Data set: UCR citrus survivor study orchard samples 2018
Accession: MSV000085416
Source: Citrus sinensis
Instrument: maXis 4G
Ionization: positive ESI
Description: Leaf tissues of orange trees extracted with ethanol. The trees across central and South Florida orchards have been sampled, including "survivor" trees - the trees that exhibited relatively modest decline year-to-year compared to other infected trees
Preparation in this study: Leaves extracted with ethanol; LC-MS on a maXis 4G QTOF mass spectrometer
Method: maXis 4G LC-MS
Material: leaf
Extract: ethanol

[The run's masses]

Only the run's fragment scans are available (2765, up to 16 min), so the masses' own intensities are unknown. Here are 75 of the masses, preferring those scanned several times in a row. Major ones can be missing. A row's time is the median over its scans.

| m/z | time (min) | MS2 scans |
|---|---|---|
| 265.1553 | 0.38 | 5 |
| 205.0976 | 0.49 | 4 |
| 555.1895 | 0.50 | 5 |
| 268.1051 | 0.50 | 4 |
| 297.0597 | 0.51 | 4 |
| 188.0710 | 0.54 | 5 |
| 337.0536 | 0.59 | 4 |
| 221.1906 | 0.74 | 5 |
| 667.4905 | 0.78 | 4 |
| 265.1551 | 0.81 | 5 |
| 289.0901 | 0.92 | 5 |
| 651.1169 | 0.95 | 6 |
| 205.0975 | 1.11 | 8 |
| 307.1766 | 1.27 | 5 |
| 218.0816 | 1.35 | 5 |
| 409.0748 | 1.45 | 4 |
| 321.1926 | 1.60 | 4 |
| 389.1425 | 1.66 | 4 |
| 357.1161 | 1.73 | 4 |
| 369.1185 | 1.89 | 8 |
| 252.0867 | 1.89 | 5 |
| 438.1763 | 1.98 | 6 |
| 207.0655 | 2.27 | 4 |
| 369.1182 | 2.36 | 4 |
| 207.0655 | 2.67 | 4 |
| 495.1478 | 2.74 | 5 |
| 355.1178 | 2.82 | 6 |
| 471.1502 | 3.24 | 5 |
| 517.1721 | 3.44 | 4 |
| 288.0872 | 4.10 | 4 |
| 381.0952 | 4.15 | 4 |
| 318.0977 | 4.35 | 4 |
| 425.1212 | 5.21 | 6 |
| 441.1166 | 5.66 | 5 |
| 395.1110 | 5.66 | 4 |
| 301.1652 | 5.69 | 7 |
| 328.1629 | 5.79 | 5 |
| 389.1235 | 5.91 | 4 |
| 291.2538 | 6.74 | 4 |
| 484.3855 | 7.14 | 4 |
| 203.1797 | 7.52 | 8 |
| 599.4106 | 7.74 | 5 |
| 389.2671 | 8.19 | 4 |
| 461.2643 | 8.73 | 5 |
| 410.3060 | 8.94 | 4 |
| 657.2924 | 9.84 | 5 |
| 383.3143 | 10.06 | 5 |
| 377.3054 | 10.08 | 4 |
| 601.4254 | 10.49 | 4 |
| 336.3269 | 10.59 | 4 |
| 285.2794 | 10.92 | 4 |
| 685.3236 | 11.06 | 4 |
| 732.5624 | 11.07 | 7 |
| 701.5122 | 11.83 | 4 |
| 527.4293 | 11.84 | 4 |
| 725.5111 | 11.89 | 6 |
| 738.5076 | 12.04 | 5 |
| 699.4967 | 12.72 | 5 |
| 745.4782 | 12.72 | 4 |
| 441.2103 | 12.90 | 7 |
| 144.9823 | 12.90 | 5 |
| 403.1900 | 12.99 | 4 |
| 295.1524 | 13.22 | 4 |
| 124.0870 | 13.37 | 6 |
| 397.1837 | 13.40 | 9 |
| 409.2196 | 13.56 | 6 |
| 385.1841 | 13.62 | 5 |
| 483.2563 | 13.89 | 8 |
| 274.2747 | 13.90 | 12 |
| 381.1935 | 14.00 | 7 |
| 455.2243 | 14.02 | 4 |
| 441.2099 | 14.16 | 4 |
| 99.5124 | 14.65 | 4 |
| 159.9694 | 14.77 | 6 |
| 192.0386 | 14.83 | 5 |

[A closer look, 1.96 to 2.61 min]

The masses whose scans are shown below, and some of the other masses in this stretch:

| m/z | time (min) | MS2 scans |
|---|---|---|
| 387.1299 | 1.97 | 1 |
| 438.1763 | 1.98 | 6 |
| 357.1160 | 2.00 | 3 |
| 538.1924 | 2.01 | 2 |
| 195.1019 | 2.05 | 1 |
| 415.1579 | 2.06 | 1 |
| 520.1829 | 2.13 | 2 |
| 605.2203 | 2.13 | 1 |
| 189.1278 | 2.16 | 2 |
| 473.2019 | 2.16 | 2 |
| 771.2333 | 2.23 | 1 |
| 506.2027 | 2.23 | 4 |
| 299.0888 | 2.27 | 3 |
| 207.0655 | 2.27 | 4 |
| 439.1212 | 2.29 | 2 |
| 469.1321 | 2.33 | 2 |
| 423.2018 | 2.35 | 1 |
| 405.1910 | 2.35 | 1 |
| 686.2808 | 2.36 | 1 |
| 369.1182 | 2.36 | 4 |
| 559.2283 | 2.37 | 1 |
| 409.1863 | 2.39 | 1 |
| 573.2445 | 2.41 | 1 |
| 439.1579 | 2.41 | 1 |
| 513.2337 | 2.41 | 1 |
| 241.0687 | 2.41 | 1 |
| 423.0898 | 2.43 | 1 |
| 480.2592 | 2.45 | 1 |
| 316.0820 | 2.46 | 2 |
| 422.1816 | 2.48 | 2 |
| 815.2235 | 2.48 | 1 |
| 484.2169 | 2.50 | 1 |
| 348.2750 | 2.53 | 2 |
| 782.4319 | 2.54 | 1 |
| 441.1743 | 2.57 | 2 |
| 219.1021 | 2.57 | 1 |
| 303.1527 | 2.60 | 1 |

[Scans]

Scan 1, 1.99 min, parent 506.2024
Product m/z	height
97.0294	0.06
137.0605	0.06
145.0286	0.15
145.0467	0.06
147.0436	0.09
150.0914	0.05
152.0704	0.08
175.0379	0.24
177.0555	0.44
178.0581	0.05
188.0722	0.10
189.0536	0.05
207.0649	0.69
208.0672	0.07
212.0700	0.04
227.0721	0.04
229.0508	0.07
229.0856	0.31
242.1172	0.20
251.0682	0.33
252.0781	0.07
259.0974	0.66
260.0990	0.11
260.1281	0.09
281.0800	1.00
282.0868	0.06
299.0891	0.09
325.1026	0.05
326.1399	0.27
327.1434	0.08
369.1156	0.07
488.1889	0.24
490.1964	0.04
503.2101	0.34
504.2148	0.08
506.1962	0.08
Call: Tentative composition C25H32NO10+. This scan alone may not settle the call.
Peak formulas, by exact mass:
97.0294: C5H5O2+
137.0605: C8H9O2+
145.0286: C9H5O2+
147.0436: C9H7O2+
150.0914: C9H12NO+
152.0704: C8H10NO2+
177.0555: C10H9O3+
207.0649: C11H11O4+
212.0700: C13H10NO2+
229.0856: C14H13O3+
242.1172: C15H16NO2+
259.0974: C15H15O4+
260.1281: C15H18NO3+
281.0800: C17H13O4+
326.1399: C19H20NO4+

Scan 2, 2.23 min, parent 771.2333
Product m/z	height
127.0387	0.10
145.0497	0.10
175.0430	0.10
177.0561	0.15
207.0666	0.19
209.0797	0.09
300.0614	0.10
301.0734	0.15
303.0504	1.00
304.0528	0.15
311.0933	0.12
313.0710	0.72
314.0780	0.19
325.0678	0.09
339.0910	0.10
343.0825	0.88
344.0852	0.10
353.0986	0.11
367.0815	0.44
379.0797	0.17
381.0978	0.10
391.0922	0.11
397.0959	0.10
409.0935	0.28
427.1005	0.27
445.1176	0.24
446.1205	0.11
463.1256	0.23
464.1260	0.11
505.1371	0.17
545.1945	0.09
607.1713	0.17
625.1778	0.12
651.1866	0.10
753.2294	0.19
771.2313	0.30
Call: Likely formula C34H42O20 ([M+H]+, ion C34H43O20+). Likely class: Flavonoids.
Peak formulas, by exact mass:
127.0387: C6H7O3+
145.0497: C6H9O4+
303.0504: C15H11O7+
313.0710: C17H13O6+
314.0780: C17H14O6+•
343.0825: C18H15O7+
367.0815: C20H15O7+
381.0978: C21H17O7+
409.0935: C22H17O8+
445.1176: C15H25O15+
463.1256: C22H23O11+
607.1713: C21H35O20+
625.1778: C28H33O16+
771.2313: precursor

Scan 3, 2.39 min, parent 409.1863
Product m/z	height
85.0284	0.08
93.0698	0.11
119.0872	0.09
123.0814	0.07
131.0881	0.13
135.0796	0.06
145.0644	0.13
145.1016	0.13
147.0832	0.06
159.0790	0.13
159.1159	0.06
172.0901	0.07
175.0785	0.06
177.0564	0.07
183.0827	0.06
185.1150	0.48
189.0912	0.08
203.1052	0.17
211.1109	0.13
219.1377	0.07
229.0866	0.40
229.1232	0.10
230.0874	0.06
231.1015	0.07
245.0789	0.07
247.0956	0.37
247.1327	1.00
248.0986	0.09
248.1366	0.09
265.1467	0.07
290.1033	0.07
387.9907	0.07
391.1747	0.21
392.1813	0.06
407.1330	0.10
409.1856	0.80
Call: Likely formula C21H28O8 ([M+H]+, ion C21H29O8+).
Possible structures for C21H28O8 [M+H]+ (probability):
Vernoflexuoside, C=C1C(=O)OC2C1CCC(=C)C1CC(OC3OC(CO)C(O)C(O)C3O)C(=C)C12, p=0.14
Chlorajaposide, (rel)-, C=C1C2CC2C2(C)CC3(OC4OC(CO)C(O)C(O)C4O)OC(=O)C(C)=C3CC12, p=0.04
none of these, p=0.82
Peak formulas, by exact mass:
85.0284: C4H5O2+
93.0698: C7H9+
123.0814: C8H11O+
135.0796: C9H11O+
145.0644: C10H9O+
145.1016: C11H13+
189.0912: C12H13O2+
211.1109: C15H15O+
219.1377: C14H19O2+
229.0866: C14H13O3+
229.1232: C15H17O2+
231.1015: C14H15O3+
247.1327: C15H19O3+
391.1747: C21H27O7+ (H2O lost)
409.1856: precursor

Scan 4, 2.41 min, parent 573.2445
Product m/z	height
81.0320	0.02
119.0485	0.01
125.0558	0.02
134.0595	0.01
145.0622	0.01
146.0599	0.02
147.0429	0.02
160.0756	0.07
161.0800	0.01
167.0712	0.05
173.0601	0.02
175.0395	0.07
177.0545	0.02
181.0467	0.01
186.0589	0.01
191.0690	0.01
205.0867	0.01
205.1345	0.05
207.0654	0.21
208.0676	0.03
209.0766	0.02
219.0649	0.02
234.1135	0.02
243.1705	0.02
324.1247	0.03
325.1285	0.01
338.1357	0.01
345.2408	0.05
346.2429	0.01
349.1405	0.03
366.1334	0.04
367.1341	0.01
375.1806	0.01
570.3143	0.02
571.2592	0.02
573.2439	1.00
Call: Likely formula C29H36N2O10 ([M+H]+, ion C29H37N2O10+).
Peak formulas, by exact mass:
119.0485: C8H7O+
125.0558: C2H9N2O4+
134.0595: C8H8NO+
146.0599: C9H8NO+
160.0756: C10H10NO+
167.0712: C9H11O3+
173.0601: C11H9O2+
175.0395: C10H7O3+
177.0545: C10H9O3+
205.0867: C12H13O3+
205.1345: C12H17N2O+
207.0654: C11H11O4+
209.0766: C6H13N2O6+
219.0649: C12H11O4+
234.1135: C13H16NO3+
243.1705: C12H23N2O3+
349.1405: C17H21N2O6+
366.1334: C21H20NO5+
375.1806: C21H27O6+
573.2439: precursor

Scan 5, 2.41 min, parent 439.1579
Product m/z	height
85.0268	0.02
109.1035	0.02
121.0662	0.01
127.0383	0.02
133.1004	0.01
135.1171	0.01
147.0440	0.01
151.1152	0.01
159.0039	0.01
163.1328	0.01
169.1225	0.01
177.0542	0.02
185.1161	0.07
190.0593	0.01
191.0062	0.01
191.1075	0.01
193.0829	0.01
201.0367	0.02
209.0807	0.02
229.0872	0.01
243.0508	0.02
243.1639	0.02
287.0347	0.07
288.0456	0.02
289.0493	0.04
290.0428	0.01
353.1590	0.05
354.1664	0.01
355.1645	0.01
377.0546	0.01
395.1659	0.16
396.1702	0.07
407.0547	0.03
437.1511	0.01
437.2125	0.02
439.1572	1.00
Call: Likely formula C19H28O10 ([M+Na]+, ion C19H28NaO10+).

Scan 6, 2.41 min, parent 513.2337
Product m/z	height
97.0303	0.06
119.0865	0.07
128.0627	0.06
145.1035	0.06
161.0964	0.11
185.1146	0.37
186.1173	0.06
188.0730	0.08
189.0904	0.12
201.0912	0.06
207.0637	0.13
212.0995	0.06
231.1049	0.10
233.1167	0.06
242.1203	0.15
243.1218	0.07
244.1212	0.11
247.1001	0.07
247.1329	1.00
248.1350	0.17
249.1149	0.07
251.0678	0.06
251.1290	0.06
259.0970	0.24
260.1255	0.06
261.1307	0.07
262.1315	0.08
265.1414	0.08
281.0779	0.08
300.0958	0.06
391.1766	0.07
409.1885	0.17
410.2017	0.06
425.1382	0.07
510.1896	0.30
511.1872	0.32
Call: Tentative composition C25H37O11+. This scan alone may not settle the call.

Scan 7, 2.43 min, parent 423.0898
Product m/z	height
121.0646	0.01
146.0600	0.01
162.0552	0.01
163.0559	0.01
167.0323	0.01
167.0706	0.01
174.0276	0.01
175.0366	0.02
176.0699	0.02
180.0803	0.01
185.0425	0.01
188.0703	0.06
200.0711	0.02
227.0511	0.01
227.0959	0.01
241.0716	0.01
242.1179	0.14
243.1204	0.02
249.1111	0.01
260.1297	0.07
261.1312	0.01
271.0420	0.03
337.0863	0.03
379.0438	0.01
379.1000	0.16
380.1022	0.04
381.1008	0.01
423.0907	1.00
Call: The ion is C17H20NaO11+. This scan alone may not settle the call.

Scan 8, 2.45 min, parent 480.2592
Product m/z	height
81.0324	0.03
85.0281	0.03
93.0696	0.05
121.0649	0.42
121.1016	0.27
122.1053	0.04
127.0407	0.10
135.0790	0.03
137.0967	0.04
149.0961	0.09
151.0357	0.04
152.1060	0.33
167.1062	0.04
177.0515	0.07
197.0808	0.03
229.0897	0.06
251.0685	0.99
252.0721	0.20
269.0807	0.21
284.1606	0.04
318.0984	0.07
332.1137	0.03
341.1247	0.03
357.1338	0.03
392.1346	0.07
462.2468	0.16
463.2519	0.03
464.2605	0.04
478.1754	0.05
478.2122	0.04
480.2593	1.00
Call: The ion is C25H38NO8+. This scan alone may not settle the call.

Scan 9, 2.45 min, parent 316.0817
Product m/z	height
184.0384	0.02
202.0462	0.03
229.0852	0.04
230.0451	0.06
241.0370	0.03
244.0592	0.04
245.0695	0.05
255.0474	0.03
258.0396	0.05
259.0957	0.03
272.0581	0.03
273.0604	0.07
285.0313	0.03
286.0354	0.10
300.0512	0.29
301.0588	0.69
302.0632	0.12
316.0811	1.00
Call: Likely formula C16H13NO6 ([M+H]+, ion C16H14NO6+).
Peak formulas, by exact mass:
229.0852: C14H13O3+ (C2HNO3 lost)
230.0451: C12H8NO4+ (C4H6O2 lost)
258.0396: C13H8NO5+ (C3H6O lost)
286.0354: C14H8NO6+ (C2H6 lost)
300.0512: C15H10NO6+ (CH4 lost)
301.0588: C15H11NO6+•
316.0811: precursor

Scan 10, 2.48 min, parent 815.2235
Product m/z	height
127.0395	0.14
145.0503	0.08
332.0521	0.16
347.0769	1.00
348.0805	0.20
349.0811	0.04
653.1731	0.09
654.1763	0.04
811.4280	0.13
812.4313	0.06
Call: Tentatively COc1cc(-c2oc3c(OC)c(O)cc(O)c3c(=O)c2OC2OC(COC(=O)CC(C)(O)CC(=O)OC3OC(CO)C(O)C(O)C3O)C(O)C(O)C2O)ccc1O or a related isomer (C35H42O22, [M+H]+).
Peak formulas, by exact mass:
127.0395: C6H7O3+
145.0503: C6H9O4+
332.0521: C16H12O8+•
347.0769: C17H15O8+
653.1731: C29H33O17+

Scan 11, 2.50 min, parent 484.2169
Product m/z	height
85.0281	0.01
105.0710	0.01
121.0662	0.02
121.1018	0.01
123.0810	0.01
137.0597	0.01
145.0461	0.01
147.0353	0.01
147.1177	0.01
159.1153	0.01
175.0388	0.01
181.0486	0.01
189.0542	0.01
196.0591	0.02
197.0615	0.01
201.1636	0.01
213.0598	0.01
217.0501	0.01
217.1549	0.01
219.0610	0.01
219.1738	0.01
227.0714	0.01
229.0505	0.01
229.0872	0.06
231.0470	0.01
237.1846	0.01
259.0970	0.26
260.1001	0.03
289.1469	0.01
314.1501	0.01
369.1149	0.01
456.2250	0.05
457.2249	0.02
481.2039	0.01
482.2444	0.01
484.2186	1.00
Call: Tentative composition C22H31N5NaO6+. Another ion of the same compound would help confirm this.
Peak formulas, by exact mass:
137.0597: C8H9O2+
175.0388: C10H7O3+
181.0486: C8H6N4Na+
189.0542: C11H9O3+
217.0501: C12H9O4+
227.0714: C14H11O3+
229.0872: C15H12NNa+•
237.1846: C15H25O2+
259.0970: C15H15O4+
314.1501: C17H20N3O3+
484.2186: precursor

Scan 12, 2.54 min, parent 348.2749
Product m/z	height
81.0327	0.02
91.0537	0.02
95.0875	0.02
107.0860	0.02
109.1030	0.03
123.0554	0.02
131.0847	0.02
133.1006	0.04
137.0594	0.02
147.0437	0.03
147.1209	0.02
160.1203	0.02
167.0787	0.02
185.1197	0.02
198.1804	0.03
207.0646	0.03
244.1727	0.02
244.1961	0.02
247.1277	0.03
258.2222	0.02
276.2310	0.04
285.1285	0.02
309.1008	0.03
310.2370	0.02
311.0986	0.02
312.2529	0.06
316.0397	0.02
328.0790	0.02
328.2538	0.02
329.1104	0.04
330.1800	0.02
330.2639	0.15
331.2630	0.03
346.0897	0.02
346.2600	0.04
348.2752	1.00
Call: Tentative composition C18H38NO5+.

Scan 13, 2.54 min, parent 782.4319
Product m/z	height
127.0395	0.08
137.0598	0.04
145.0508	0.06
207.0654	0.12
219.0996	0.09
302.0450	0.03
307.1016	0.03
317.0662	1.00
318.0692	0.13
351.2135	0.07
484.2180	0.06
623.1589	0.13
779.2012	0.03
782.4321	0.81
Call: Low-mass fragments fit 145.0508 C7H5N4+, 127.0395 C6H7O3+.

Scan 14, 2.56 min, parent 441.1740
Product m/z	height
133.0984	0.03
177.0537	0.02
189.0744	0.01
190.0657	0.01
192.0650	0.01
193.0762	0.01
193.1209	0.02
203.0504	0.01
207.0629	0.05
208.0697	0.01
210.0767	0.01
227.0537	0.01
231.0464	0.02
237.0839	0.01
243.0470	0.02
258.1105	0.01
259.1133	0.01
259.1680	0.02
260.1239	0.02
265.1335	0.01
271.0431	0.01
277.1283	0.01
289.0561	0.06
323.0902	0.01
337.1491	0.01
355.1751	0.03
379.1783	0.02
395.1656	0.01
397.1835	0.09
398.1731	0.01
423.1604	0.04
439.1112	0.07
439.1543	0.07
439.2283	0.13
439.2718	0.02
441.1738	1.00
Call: Tentative composition C19H30NaO10+.

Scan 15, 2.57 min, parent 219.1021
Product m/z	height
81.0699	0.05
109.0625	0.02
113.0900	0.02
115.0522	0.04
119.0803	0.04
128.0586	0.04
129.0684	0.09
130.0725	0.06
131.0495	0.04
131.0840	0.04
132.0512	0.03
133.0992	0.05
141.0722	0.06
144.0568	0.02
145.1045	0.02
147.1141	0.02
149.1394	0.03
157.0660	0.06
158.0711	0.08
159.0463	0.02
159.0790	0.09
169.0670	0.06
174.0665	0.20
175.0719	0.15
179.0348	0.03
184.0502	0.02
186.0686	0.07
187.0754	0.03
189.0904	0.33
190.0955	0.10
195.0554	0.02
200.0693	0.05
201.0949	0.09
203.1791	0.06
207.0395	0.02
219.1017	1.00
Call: The ion is C13H15O3+.

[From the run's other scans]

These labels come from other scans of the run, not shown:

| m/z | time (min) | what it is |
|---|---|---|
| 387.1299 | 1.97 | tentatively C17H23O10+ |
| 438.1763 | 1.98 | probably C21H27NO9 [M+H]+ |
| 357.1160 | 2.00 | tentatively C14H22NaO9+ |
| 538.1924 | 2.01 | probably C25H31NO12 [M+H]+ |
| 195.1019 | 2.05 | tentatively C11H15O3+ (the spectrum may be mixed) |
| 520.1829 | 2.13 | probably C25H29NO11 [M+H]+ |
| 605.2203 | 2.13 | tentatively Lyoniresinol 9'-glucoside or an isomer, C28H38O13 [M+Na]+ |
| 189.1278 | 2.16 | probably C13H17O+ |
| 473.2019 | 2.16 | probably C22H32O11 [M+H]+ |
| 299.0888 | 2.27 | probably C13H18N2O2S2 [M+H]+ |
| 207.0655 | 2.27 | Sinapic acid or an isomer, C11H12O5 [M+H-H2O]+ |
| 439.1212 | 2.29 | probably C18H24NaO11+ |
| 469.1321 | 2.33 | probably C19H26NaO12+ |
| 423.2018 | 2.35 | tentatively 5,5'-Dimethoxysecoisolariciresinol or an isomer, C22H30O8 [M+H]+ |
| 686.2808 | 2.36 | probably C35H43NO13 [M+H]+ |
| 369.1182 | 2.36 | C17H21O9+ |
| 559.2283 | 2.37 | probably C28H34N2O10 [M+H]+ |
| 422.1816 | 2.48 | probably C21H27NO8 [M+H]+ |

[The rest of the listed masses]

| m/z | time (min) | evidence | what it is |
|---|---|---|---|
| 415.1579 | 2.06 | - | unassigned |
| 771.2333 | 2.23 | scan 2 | probably C34H42O20 [M+H]+ |
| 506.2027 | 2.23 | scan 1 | tentatively C25H32NO10+ |
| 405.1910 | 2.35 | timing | probably [M+H-H2O]+ of the molecule that gives 423.2018 (tentatively 5,5'-Dimethoxysecoisolariciresinol or an isomer) |
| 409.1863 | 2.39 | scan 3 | probably C21H28O8 [M+H]+ |
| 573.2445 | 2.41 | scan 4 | probably C29H36N2O10 [M+H]+ |
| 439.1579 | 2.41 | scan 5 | probably C19H28O10 [M+Na]+ |
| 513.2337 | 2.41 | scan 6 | tentatively C25H37O11+ |
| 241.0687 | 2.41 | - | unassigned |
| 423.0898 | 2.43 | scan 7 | probably C17H20NaO11+ |
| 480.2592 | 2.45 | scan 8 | probably C25H38NO8+ |
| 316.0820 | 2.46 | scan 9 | probably C16H13NO6 [M+H]+ |
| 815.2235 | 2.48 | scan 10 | tentatively COc1cc(-c2oc3c(OC)c(O)cc(O)c3c(=O)c2OC2OC(COC(=O)CC(C)(O)CC(=O)OC3OC(CO)C(O)C(O)C3O)C(O)C(O)C2O)ccc1O or an isomer, C35H42O22 [M+H]+ |
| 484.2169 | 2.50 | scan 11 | tentatively C22H31N5NaO6+ |
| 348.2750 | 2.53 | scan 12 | tentatively C18H38NO5+ |
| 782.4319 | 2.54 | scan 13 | unassigned |
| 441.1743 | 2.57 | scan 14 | tentatively C19H30NaO10+ |
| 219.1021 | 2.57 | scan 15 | probably C13H15O3+ |
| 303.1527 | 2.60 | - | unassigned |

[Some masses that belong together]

- At 2.35 min, 2 masses probably come from one molecule, tentatively 5,5'-Dimethoxysecoisolariciresinol or an isomer (C22H30O8): 423.2018 [M+H]+ and 405.1910 [M+H-H2O]+.